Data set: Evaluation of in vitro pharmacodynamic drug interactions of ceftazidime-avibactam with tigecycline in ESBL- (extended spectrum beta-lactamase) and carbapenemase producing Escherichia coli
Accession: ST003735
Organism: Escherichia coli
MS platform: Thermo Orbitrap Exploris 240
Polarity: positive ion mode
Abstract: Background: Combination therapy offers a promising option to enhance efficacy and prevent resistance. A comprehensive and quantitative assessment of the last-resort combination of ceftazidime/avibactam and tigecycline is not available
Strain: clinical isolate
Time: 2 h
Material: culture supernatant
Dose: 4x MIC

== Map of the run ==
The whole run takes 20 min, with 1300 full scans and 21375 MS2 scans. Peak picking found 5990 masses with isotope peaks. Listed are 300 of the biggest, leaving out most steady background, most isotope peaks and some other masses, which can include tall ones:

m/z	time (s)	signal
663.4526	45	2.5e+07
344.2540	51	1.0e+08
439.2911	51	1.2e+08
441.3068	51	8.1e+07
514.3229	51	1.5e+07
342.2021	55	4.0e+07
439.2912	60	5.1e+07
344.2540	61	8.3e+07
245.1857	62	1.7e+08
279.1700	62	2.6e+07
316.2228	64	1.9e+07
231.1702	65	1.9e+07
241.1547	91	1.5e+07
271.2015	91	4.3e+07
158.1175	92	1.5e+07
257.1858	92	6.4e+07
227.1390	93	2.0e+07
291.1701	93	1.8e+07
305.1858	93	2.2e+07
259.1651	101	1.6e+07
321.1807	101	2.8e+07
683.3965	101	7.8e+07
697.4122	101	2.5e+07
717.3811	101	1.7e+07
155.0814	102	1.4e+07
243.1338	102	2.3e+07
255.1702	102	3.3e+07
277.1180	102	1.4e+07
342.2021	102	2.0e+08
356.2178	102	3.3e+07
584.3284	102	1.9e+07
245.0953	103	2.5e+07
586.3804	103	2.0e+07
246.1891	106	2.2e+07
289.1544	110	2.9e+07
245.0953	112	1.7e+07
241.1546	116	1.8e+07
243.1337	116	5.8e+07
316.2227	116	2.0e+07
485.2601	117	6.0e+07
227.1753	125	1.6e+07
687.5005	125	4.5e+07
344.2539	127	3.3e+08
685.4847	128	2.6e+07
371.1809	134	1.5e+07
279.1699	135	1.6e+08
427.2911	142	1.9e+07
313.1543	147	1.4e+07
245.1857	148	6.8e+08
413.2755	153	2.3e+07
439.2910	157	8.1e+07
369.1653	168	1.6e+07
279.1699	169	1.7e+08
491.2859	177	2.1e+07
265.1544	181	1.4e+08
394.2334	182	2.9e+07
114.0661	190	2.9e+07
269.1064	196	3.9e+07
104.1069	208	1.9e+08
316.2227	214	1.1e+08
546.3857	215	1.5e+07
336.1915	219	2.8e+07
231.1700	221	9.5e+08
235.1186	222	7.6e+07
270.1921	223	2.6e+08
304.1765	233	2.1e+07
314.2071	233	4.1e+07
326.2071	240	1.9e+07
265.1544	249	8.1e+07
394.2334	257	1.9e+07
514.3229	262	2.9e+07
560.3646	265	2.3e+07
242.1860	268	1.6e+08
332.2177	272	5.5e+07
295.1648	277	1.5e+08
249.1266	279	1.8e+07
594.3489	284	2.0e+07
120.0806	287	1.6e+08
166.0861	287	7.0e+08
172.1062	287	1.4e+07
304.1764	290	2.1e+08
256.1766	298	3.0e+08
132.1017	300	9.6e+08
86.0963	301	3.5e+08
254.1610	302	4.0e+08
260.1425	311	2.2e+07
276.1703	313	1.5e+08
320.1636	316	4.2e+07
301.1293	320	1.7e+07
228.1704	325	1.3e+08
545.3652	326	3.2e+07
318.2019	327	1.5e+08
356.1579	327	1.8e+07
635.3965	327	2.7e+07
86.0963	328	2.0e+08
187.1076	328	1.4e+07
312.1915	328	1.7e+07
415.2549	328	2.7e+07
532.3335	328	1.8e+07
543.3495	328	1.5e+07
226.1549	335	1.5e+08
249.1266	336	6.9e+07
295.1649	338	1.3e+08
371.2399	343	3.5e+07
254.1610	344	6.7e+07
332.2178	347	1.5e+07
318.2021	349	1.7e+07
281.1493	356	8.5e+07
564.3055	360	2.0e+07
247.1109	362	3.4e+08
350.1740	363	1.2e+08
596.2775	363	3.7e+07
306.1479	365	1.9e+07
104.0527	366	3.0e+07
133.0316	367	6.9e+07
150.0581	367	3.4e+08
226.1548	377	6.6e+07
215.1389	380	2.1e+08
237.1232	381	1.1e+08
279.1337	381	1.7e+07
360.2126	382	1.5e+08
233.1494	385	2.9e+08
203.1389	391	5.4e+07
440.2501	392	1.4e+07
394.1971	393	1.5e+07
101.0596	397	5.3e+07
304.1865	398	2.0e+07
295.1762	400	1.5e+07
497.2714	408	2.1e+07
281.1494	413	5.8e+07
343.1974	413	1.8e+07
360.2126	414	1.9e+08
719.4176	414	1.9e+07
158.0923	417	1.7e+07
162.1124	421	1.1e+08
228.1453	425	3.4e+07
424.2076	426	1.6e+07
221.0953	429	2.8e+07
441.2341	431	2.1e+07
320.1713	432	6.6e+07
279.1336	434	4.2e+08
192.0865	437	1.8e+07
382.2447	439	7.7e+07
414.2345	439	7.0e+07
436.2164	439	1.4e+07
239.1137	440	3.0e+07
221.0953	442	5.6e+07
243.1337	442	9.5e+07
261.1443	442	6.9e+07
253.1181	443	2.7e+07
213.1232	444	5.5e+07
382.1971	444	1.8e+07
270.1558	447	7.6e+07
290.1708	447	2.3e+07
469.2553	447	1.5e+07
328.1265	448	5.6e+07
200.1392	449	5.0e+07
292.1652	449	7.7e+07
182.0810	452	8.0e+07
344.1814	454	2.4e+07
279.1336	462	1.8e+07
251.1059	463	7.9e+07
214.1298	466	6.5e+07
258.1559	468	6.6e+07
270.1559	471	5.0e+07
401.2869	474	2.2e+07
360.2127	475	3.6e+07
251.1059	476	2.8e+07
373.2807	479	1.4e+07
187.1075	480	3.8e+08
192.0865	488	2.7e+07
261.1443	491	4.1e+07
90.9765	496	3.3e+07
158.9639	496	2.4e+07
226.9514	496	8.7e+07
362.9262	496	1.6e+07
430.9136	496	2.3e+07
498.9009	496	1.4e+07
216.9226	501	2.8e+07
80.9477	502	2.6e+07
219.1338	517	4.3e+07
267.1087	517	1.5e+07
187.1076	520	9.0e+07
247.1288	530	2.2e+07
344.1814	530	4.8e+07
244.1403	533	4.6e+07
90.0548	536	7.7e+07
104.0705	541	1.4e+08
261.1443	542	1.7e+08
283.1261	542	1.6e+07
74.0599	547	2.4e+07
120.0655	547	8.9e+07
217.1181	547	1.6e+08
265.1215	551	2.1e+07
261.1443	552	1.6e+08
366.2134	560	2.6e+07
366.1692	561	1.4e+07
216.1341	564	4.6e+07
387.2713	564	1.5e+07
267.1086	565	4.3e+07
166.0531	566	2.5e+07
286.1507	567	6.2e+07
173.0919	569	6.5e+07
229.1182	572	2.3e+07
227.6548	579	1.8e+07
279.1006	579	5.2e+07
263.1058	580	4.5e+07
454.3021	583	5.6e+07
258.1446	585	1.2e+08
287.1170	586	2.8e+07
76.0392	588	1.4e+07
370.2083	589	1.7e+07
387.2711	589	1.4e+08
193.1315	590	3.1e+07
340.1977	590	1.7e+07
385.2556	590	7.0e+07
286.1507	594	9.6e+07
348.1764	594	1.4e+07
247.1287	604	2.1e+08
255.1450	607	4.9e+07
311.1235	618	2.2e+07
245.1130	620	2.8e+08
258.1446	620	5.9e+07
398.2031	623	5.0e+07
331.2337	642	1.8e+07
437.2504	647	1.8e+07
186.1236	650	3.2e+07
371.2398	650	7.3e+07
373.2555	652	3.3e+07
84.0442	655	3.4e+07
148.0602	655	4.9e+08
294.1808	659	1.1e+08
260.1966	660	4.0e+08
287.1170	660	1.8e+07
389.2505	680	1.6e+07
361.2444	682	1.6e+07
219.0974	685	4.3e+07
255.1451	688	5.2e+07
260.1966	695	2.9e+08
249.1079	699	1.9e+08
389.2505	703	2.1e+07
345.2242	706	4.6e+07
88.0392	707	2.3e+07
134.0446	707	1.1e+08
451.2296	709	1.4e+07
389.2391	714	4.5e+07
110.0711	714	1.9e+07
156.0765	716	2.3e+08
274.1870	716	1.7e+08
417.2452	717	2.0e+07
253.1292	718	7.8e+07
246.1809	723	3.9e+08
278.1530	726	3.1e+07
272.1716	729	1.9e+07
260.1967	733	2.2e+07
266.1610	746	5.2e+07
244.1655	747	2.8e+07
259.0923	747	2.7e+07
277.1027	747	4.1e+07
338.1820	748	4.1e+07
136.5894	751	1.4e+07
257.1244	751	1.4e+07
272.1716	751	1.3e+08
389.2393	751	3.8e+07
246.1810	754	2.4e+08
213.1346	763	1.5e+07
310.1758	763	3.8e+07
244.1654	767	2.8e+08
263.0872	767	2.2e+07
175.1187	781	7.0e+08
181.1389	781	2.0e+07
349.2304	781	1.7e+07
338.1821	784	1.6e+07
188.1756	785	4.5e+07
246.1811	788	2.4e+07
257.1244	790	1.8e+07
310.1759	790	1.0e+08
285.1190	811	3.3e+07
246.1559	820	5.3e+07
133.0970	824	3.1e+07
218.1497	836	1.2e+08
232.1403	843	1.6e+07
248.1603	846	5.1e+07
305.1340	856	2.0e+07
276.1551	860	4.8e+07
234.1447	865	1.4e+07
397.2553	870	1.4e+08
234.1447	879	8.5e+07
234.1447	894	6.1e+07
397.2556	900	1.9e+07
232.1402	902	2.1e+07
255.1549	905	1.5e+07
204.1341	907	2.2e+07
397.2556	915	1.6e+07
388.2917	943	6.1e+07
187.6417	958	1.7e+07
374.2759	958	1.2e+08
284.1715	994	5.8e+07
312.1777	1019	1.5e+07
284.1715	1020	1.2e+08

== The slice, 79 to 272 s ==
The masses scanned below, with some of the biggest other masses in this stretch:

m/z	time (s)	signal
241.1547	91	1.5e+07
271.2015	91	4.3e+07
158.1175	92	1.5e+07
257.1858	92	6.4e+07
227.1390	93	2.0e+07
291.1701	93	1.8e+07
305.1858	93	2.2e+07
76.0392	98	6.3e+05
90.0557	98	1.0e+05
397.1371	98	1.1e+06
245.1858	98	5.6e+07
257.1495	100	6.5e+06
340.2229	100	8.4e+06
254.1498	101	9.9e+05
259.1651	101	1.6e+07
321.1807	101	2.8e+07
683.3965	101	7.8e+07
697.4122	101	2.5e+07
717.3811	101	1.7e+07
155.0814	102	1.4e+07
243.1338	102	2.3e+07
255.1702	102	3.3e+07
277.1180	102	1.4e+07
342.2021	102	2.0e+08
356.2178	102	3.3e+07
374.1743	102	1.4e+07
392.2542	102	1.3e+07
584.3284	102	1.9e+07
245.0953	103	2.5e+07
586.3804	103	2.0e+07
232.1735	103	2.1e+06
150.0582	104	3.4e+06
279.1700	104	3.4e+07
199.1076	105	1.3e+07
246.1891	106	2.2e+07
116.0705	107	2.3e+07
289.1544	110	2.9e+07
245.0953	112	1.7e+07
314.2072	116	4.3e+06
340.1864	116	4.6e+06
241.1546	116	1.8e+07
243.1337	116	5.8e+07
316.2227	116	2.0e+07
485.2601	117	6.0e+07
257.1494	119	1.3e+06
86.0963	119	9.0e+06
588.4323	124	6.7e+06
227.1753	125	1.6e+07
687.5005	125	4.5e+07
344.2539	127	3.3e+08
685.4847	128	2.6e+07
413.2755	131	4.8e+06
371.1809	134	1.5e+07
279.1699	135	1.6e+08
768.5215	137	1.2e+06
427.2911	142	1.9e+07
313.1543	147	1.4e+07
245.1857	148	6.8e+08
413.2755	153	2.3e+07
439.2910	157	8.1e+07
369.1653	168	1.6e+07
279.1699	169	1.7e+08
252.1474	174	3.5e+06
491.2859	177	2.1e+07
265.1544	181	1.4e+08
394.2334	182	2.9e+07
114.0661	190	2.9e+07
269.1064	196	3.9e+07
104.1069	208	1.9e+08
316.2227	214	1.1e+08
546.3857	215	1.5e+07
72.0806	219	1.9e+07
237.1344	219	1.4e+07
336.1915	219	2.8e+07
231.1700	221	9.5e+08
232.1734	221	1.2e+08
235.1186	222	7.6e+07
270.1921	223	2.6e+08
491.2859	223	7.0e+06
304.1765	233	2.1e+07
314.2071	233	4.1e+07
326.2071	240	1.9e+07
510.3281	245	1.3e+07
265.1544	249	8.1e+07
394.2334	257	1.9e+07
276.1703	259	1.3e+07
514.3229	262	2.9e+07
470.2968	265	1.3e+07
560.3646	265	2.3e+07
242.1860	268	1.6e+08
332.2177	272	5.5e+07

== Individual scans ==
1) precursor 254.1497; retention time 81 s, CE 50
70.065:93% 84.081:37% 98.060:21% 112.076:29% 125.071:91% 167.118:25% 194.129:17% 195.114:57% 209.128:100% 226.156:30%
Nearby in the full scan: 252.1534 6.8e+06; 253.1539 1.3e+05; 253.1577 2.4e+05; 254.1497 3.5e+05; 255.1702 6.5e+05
Composition C12H20N3O3+; not identified further. Class: Carboxylic acids and derivatives.
Peak assignments: 70.065 C4H8N+; 84.081 C5H10N+; 98.060 C5H8NO+; 112.076 C6H10NO+; 125.071 C6H9N2O+; 167.118 C9H15N2O+; 194.129 C10H16N3O+; 209.128 C11H17N2O2+; 226.156 C11H20N3O2+

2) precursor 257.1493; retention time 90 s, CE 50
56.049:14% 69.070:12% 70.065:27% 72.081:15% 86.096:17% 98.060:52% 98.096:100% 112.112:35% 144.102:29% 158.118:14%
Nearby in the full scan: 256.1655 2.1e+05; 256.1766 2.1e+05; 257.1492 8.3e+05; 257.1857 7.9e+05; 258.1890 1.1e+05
Composition C12H21N2O4+; not identified further.
Peak assignments: 56.049 C3H6N+; 69.070 C5H9+; 70.065 C4H8N+; 72.081 C4H10N+; 86.096 C5H12N+; 98.060 C5H8NO+; 98.096 C6H12N+; 112.112 C7H14N+; 144.102 C7H14NO2+; 158.118 C8H16NO2+

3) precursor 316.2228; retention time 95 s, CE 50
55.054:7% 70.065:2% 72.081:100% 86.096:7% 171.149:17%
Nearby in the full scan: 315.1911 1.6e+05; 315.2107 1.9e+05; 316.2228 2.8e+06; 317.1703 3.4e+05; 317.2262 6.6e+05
[M+H]+ of C15H29N3O4; probably CC(C)C(N)C(=O)NC(C(=O)NC(C(=O)O)C(C)C)C(C)C or a near isomer.
Peak assignments: 55.054 C4H7+; 72.081 C4H10N+; 86.096 C5H12N+; 171.149 C9H19N2O+

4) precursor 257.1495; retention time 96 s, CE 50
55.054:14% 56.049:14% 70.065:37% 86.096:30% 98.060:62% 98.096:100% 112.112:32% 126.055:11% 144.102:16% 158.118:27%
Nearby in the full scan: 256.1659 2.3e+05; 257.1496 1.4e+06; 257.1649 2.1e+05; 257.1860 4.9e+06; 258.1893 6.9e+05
Composition C12H21N2O4+; not identified further.
Peak assignments: 55.054 C4H7+; 56.049 C3H6N+; 70.065 C4H8N+; 86.096 C5H12N+; 98.060 C5H8NO+; 98.096 C6H12N+; 112.112 C7H14N+; 126.055 C6H8NO2+; 144.102 C7H14NO2+; 158.118 C8H16NO2+

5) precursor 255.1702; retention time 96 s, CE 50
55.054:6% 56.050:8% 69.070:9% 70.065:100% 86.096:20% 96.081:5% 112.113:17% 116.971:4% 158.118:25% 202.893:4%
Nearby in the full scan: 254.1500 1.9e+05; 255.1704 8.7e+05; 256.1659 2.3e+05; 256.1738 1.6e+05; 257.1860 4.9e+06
C13H23N2O3+; most likely C13H22N2O3 as [M+H]+. No structure assigned.
Peak assignments: 55.054 C4H7+; 56.050 C3H6N+; 69.070 C5H9+; 70.065 C4H8N+; 86.096 C5H12N+; 96.081 C6H10N+; 112.113 C7H14N+; 158.118 C8H16NO2+

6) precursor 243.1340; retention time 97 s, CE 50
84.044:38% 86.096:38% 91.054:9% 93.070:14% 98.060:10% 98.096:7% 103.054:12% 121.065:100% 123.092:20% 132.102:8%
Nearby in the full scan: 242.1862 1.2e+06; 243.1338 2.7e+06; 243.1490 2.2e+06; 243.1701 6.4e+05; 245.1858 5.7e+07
Composition C11H19N2O4+; not identified further.
Peak assignments: 84.044 C4H6NO+; 86.096 C5H12N+; 91.054 C7H7+; 93.070 C7H9+; 98.060 C5H8NO+; 98.096 C6H12N+; 103.054 C8H7+; 121.065 C8H9O+; 123.092 C7H11N2+; 132.102 C6H14NO2+

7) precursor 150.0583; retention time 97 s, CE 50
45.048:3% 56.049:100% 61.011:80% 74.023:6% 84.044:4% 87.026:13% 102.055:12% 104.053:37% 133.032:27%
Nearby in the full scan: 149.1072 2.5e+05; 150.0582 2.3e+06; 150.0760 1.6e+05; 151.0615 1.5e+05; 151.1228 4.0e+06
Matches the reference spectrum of Methionine. Formula C5H11NO2S, ion [M+H]+, structure CSCCC(N)C(=O)O.
Peak assignments: 56.049 C3H6N+; 61.011 C2H5S+; 74.023 C2H4NO2+; 84.044 C4H6NO+; 87.026 C4H7S+; 102.055 C4H8NO2+; 104.053 C4H10NS+; 133.032 C5H9O2S+

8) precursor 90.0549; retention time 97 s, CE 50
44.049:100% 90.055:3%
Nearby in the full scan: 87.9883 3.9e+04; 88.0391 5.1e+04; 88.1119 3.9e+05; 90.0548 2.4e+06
[M+H]+ of C3H7NO2; best candidate, uncertain: Alanine, CC(N)C(=O)O. Class: Carboxylic acids and derivatives.
Peak assignments: 44.049 C2H6N+; 90.055 C3H8NO2+ (precursor)
Candidates for C3H7NO2 [M+H]+, with the chance of each: 0.51 Alanine, CC(N)C(=O)O; 0.13 Sarcosine, CNCC(=O)O; 0.36 none of these

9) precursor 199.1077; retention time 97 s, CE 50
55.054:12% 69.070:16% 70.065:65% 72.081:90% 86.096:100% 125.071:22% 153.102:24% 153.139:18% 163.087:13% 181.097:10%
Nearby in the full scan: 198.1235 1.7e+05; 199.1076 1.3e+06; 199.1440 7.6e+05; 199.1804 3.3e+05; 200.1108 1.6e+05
C9H15N2O3+; most likely C9H14N2O3 as [M+H]+. No structure assigned.
Peak assignments: 55.054 C4H7+; 69.070 C5H9+; 70.065 C4H8N+; 72.081 C4H10N+; 86.096 C5H12N+; 125.071 C6H9N2O+; 153.102 C8H13N2O+; 163.087 C9H11N2O+; 181.097 C9H13N2O2+

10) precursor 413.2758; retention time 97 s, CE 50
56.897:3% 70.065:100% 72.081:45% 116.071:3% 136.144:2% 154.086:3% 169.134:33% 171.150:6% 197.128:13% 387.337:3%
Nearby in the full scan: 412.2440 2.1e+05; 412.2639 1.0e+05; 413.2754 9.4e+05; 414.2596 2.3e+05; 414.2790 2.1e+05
C20H37N4O5+; most likely C20H36N4O5 as [M+H]+. No structure assigned. Class: Polypeptides.
Peak assignments: 70.065 C4H8N+; 72.081 C4H10N+; 169.134 C9H17N2O+; 171.150 C9H19N2O+; 197.128 C10H17N2O2+
Candidates for C20H36N4O5 [M+H]+, with the chance of each: 0.20 CC(C)C(NC(=O)C(NC(=O)C(NC(=O)C1CCCN1)C(C)C)C(C)C)C(=O)O (in silico); 0.80 none of these

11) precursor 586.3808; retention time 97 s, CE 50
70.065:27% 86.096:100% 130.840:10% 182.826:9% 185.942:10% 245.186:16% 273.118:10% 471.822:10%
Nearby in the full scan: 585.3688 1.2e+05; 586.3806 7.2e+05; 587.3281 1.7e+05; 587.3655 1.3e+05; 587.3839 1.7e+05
Ion formula probably C28H52N5O8+.
Peak assignments: 70.065 C4H8N+; 86.096 C5H12N+; 245.186 C12H25N2O3+

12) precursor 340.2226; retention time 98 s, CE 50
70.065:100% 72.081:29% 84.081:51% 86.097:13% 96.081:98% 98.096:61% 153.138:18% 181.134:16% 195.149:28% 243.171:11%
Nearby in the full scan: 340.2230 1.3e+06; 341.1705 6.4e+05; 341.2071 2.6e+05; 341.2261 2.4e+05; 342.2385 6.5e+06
C17H30N3O4+; most likely C17H29N3O4 as [M+H]+. No structure assigned.
Peak assignments: 70.065 C4H8N+; 72.081 C4H10N+; 84.081 C5H10N+; 86.097 C5H12N+; 96.081 C6H10N+; 98.096 C6H12N+; 153.138 C9H17N2+; 181.134 C10H17N2O+; 195.149 C11H19N2O+; 243.171 C12H23N2O3+

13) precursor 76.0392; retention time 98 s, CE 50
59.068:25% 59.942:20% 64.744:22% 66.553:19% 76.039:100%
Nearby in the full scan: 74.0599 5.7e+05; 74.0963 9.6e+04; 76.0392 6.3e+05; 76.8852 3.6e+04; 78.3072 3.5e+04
Ion formula probably C2H6NO2+. This scan alone may not settle the call.

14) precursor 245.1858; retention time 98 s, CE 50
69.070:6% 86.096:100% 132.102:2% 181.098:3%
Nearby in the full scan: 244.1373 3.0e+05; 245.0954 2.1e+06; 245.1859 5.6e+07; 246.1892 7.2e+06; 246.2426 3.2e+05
C12H25N2O3+; most likely C12H24N2O3 as [M+H]+. No structure assigned. Class: Carboxylic acids and derivatives.
Peak assignments: 69.070 C5H9+; 86.096 C5H12N+
Candidates for C12H24N2O3 [M+H]+, with the chance of each: 0.06 Isoleucylisoleucine, CCC(C)C(N)C(=O)NC(C(=O)O)C(C)CC; 0.05 Leucylleucine, CC(C)CC(N)C(=O)NC(CC(C)C)C(=O)O; 0.05 H-Leu-Ile-OH, CCC(C)C(NC(=O)C(N)CC(C)C)C(=O)O; 0.04 H-Ile-Leu-OH, CCC(C)C(N)C(=O)NC(CC(C)C)C(=O)O; 0.80 none of these

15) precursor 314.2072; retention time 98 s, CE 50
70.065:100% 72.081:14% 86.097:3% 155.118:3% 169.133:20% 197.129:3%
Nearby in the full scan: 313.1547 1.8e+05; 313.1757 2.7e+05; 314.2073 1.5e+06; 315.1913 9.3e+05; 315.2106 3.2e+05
Tentatively Pro-Val-Val, CC(C)C(NC(=O)C(NC(=O)C1CCCN1)C(C)C)C(=O)O or a related isomer (C15H27N3O4, [M+H]+).
Peak assignments: 70.065 C4H8N+; 72.081 C4H10N+; 169.133 C9H17N2O+

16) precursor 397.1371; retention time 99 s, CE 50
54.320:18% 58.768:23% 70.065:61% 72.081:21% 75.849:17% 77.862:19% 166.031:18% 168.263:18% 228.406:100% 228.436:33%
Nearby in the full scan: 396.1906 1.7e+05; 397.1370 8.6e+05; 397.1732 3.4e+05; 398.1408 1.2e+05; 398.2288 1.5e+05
Composition C16H26KN2O7+; not identified further. This ion alone may not settle the call. Much of the strong signal is not assigned to this ion.

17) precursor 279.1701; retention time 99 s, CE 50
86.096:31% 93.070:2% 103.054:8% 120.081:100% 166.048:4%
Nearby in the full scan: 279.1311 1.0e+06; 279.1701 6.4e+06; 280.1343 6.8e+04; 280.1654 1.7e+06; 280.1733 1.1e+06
Tentatively H-Phe-Leu-OH, CC(C)CC(NC(=O)C(N)Cc1ccccc1)C(=O)O or a related isomer (C15H22N2O3, [M+H]+). Class: Carboxylic acids and derivatives.
Peak assignments: 86.096 C5H12N+; 103.054 C8H7+; 120.081 C8H10N+

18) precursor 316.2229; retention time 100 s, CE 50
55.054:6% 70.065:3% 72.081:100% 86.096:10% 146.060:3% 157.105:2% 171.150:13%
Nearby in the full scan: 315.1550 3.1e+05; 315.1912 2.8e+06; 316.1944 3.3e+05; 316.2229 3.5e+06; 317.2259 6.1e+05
[M+H]+ of C15H29N3O4; probably CC(C)C(N)C(=O)NC(C(=O)NC(C(=O)O)C(C)C)C(C)C or a near isomer.
Peak assignments: 55.054 C4H7+; 72.081 C4H10N+; 86.096 C5H12N+; 171.150 C9H19N2O+

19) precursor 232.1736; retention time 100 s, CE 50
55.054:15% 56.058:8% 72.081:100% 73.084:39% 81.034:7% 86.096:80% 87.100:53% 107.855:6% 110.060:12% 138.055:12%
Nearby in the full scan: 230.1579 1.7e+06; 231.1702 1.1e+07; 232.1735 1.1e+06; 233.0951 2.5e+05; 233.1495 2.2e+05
Tentatively ValylIsoleucine, CCC(C)C(NC(=O)C(N)C(C)C)C(=O)O or a related isomer (C11H22N2O3, [M+H]+). What was isolated is the M+1 isotope of that ion.

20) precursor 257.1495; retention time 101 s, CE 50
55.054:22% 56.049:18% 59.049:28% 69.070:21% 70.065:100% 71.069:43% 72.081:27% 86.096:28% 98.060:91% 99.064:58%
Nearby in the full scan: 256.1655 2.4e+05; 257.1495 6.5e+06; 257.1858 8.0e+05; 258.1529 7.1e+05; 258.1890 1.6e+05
C12H21N2O4+; most likely C12H20N2O4 as [M+H]+. No structure assigned. Class: Carboxylic acids and derivatives.
Peak assignments: 55.054 C4H7+; 56.049 C3H6N+; 59.049 C3H7O+; 69.070 C5H9+; 70.065 C4H8N+; 72.081 C4H10N+; 86.096 C5H12N+; 98.060 C5H8NO+

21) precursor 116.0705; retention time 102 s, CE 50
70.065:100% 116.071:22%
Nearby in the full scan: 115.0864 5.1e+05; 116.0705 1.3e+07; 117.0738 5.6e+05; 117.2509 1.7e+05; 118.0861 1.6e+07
C5H10NO2+; most likely C5H9NO2 as [M+H]+. No structure assigned. This scan alone may not settle the call.
Peak assignments: 70.065 C4H8N+; 116.071 C5H10NO2+ (precursor)
Candidates for C5H9NO2 [M+H]+, with the chance of each: 0.33 Proline, O=C(O)C1CCCN1; 0.67 none of these

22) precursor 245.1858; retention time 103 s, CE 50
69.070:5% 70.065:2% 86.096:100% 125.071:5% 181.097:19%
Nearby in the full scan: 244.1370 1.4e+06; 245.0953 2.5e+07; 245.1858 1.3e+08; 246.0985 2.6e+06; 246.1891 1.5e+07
Tentatively H-Leu-Ile-OH, CCC(C)C(NC(=O)C(N)CC(C)C)C(=O)O or a related isomer (C12H24N2O3, [M+H]+).
Peak assignments: 69.070 C5H9+; 86.096 C5H12N+; 125.071 C6H9N2O+

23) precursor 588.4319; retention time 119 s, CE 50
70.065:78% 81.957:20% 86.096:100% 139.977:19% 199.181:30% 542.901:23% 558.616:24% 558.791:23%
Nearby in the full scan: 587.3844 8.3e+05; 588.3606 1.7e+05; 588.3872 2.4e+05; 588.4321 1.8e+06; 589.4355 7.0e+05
By mass alone: 86.096 C5H12N+, 70.065 C4H8N+. Commonly read as 86.096 (leucine or isoleucine immonium), 70.065 (proline immonium), though other structures fit.

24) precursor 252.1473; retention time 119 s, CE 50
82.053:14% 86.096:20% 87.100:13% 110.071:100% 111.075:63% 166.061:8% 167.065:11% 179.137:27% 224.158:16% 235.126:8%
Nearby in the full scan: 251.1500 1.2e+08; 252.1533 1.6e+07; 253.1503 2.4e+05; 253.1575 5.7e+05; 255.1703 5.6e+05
By mass alone: 110.071 C5H8N3+, 86.096 C5H12N+. Commonly read as 110.071 (histidine immonium), 86.096 (leucine or isoleucine immonium), though other structures fit. The spectrum may be mixed.

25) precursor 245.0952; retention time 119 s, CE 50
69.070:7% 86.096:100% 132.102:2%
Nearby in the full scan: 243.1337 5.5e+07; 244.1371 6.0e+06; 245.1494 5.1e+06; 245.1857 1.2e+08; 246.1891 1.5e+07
C10H17N2O3S+; most likely C10H16N2O3S as [M+H]+. No structure assigned. Class: Carboxylic acids and derivatives. The spectrum may be mixed.
Peak assignments: 69.070 C5H9+; 86.096 C5H12N+
Candidates for C10H16N2O3S [M+H]+, with the chance of each: 0.15 Cyclo(L-Pro-OMet), C[S+]([O-])CCC1NC(=O)C2CCCN2C1=O; 0.85 none of these

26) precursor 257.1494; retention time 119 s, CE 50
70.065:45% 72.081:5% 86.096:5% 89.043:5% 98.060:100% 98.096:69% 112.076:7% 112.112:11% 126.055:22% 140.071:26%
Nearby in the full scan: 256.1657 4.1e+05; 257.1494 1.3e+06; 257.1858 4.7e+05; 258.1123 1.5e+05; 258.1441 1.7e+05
C12H21N2O4+; most likely C12H20N2O4 as [M+H]+. No structure assigned.
Peak assignments: 70.065 C4H8N+; 72.081 C4H10N+; 86.096 C5H12N+; 98.060 C5H8NO+; 98.096 C6H12N+; 112.076 C6H10NO+; 112.112 C7H14N+; 126.055 C6H8NO2+; 140.071 C7H10NO2+
Candidates for C12H20N2O4 [M+H]+, with the chance of each: 0.10 CCC(C)C(NC(=O)CN1CCCC1=O)C(=O)O; 0.06 CC(C)CC(NC(=O)C1CCCN1C=O)C(=O)O (in silico); 0.05 CCC(C)C(NC(=O)C1CCCN1C=O)C(=O)O (in silico); 0.03 CC(C)CC(NC(=O)CN1CCCC1=O)C(=O)O; 0.76 none of these

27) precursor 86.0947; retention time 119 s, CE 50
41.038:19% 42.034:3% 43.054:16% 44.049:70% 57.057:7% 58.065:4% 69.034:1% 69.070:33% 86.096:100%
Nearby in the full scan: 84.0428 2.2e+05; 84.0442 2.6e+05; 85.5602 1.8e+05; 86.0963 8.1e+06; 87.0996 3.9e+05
C5H12N+; most likely C5H11N as [M+H]+. No structure assigned.
Peak assignments: 41.038 C3H5+; 42.034 C2H4N+; 43.054 C3H7+; 44.049 C2H6N+; 58.065 C3H8N+; 69.070 C5H9+; 86.096 C5H12N+ (precursor)
Candidates for C5H11N [M+H]+, with the chance of each: 0.11 Piperidine, C1CCNCC1; 0.89 none of these

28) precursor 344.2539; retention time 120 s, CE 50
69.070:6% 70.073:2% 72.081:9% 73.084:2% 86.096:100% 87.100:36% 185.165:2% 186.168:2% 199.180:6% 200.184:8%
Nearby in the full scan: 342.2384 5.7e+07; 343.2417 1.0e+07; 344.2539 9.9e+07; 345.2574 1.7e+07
C17H34N3O4+; most likely C17H33N3O4 as [M+H]+. No structure assigned.
Peak assignments: 69.070 C5H9+; 72.081 C4H10N+; 86.096 C5H12N+; 199.180 C11H23N2O+
Candidates for C17H33N3O4 [M+H]+, with the chance of each: 0.08 Ile-Ile-Val, CCC(C)C(N)C(=O)NC(C(=O)NC(C(=O)O)C(C)C)C(C)CC; 0.07 Leu-Ile-Val, CCC(C)C(NC(=O)C(N)CC(C)C)C(=O)NC(C(=O)O)C(C)C; 0.06 Ile-Leu-Val, CCC(C)C(N)C(=O)NC(CC(C)C)C(=O)NC(C(=O)O)C(C)C; 0.04 Leu-Leu-Val, CC(C)CC(N)C(=O)NC(CC(C)C)C(=O)NC(C(=O)O)C(C)C; 0.75 none of these

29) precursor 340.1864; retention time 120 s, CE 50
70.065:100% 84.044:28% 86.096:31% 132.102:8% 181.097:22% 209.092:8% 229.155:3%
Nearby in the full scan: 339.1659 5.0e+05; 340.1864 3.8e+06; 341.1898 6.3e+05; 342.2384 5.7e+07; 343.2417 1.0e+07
Tentatively CCC(C)C(NC(=O)C1CCC(=O)N1)C(=O)N1CCCC1C(=O)O or a related isomer (C16H25N3O5, [M+H]+).
Peak assignments: 70.065 C4H8N+; 84.044 C4H6NO+; 86.096 C5H12N+; 132.102 C6H14NO2+; 181.097 C9H13N2O2+; 209.092 C10H13N2O3+
Candidates for C16H25N3O5 [M+H]+, with the chance of each: 0.06 CCC(C)C(NC(=O)C1CCC(=O)N1)C(=O)N1CCCC1C(=O)O; 0.03 CC(C)CC(NC(=O)C1CCCN1C(=O)C1CCC(=O)N1)C(=O)O (in silico); 0.03 CCC(C)C(NC(=O)C1CCCN1C(=O)C1CCC(=O)N1)C(=O)O (in silico); 0.88 none of these

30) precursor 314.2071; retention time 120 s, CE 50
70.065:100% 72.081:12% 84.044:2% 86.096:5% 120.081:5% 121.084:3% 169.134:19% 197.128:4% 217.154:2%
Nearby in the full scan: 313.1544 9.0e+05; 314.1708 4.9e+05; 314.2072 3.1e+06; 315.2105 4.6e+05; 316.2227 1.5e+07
Tentatively Pro-Val-Val, CC(C)C(NC(=O)C(NC(=O)C1CCCN1)C(C)C)C(=O)O or a related isomer (C15H27N3O4, [M+H]+).
Peak assignments: 70.065 C4H8N+; 72.081 C4H10N+; 86.096 C5H12N+; 120.081 C8H10N+; 169.134 C9H17N2O+

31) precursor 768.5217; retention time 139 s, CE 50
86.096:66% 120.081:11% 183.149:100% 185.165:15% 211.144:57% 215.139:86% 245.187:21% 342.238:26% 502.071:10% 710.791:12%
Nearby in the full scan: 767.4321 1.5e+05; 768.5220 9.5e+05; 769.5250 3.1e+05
By mass alone: 120.081 C8H10N+, 86.096 C5H12N+. Commonly read as 86.096 (leucine or isoleucine immonium), though other structures fit.

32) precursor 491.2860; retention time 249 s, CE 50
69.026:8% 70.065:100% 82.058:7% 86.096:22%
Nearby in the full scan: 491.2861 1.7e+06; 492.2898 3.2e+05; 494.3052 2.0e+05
Composition C25H39N4O6+; not identified further. This scan alone may not settle the call.
Peak assignments: 70.065 C4H8N+; 86.096 C5H12N+

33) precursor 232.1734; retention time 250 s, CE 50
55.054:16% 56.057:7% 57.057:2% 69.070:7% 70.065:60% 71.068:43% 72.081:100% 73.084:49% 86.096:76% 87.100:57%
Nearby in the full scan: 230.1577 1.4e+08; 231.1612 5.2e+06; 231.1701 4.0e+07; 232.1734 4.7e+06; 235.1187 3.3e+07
Tentatively ValylIsoleucine, CCC(C)C(NC(=O)C(N)C(C)C)C(=O)O or a related isomer (C11H22N2O3, [M+H]+). What was isolated is the M+1 isotope of that ion.

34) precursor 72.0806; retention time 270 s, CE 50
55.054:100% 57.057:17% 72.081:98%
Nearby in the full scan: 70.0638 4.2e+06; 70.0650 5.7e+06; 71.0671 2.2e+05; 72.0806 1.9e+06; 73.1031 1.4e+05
Composition C4H10N+; not identified further. May be an in-source fragment.
Peak assignments: 55.054 C4H7+; 72.081 C4H10N+ (precursor)

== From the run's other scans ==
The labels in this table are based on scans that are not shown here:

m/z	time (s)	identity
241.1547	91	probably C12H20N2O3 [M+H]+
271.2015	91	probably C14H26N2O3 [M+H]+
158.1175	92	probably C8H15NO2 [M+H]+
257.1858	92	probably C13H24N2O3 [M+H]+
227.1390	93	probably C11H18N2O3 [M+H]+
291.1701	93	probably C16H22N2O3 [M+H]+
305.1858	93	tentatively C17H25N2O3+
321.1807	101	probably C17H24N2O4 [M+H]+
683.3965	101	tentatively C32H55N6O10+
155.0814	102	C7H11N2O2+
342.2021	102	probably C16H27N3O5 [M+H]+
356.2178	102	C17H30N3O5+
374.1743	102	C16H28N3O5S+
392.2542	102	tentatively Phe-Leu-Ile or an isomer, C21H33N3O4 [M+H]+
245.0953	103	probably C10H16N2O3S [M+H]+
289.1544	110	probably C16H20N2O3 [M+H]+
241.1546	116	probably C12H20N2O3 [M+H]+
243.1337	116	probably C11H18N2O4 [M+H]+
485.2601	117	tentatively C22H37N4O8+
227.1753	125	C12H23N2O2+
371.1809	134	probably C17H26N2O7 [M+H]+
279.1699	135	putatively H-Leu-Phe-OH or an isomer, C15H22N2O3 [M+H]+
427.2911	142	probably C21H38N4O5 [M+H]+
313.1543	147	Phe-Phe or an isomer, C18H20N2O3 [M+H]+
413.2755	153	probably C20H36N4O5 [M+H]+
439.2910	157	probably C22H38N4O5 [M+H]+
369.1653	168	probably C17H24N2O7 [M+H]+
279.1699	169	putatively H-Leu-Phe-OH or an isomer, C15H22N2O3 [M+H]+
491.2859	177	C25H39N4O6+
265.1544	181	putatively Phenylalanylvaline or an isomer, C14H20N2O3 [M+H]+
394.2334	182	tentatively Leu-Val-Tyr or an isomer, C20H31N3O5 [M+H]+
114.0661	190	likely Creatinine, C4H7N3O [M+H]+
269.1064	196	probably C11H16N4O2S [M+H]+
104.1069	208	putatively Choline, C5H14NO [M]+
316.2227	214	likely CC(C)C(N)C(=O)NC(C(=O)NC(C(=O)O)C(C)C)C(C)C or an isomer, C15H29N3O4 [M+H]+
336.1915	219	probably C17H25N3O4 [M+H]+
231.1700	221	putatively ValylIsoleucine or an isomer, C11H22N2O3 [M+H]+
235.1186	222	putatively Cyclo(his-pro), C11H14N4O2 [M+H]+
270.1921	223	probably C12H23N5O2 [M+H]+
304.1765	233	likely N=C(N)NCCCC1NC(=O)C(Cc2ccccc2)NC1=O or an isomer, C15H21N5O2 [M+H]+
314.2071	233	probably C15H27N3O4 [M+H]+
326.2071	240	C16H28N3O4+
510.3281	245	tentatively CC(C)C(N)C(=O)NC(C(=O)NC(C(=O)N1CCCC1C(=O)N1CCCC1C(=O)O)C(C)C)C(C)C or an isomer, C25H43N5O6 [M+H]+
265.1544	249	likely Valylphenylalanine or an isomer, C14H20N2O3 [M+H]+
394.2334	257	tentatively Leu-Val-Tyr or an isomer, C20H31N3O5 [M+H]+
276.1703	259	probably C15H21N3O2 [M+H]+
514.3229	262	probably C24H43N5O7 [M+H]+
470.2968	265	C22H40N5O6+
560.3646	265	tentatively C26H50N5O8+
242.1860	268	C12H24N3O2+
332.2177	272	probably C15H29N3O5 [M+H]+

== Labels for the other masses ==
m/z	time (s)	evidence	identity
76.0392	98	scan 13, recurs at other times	tentatively C2H6NO2+ (perhaps background, or a peak's tail)
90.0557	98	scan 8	tentatively Alanine, C3H7NO2 [M+H]+
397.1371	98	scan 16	probably C16H26KN2O7+ (the spectrum may be mixed)
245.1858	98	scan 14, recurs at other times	probably C12H24N2O3 [M+H]+ (perhaps background, or a peak's tail)
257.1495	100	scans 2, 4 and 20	probably C12H20N2O4 [M+H]+
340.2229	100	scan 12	probably C17H29N3O4 [M+H]+
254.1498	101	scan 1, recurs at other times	C12H20N3O3+ (perhaps background, or a peak's tail)
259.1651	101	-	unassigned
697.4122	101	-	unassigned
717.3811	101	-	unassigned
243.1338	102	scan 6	C11H19N2O4+
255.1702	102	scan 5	probably C13H22N2O3 [M+H]+
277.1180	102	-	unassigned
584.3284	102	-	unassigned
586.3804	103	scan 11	tentatively C28H52N5O8+
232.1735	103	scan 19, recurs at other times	perhaps an isotope peak of C11H23N2O3+ (perhaps background, or a peak's tail)
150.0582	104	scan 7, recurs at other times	putatively Methionine, C5H11NO2S [M+H]+ (perhaps background, or a peak's tail)
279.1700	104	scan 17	tentatively H-Phe-Leu-OH or an isomer, C15H22N2O3 [M+H]+
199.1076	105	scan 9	probably C9H14N2O3 [M+H]+
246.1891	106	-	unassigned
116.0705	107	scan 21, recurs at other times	probably C5H9NO2 [M+H]+ (perhaps background, or a peak's tail)
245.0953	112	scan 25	probably C10H16N2O3S [M+H]+ (the spectrum may be mixed)
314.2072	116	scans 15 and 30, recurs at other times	tentatively Pro-Val-Val or an isomer, C15H27N3O4 [M+H]+ (perhaps background, or a peak's tail)
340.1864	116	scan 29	tentatively CCC(C)C(NC(=O)C1CCC(=O)N1)C(=O)N1CCCC1C(=O)O or an isomer, C16H25N3O5 [M+H]+
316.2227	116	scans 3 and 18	likely CC(C)C(N)C(=O)NC(C(=O)NC(C(=O)O)C(C)C)C(C)C or an isomer, C15H29N3O4 [M+H]+
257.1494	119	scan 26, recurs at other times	probably C12H20N2O4 [M+H]+ (perhaps background, or a peak's tail)
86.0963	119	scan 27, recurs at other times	probably C5H11N [M+H]+ (perhaps background, or a peak's tail)
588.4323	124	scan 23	unassigned
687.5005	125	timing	probably [2M+H]+ of the molecule that gives 344.2539 (C17H33N3O4)
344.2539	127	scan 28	probably C17H33N3O4 [M+H]+
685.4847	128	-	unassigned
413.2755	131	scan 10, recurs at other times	probably C20H36N4O5 [M+H]+ (perhaps background, or a peak's tail)
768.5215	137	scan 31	unassigned
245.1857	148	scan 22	tentatively H-Leu-Ile-OH or an isomer, C12H24N2O3 [M+H]+
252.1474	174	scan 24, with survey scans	probably an isotope peak of 251.1499
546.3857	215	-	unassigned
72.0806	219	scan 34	C4H10N+
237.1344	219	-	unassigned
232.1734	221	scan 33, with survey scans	probably an isotope peak of 231.1700
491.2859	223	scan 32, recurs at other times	probably C25H39N4O6+ (perhaps background, or a peak's tail)

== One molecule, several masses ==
- At 127 s, 2 masses probably come from one molecule, C17H33N3O4: 344.2539 [M+H]+ and 687.5005 [2M+H]+.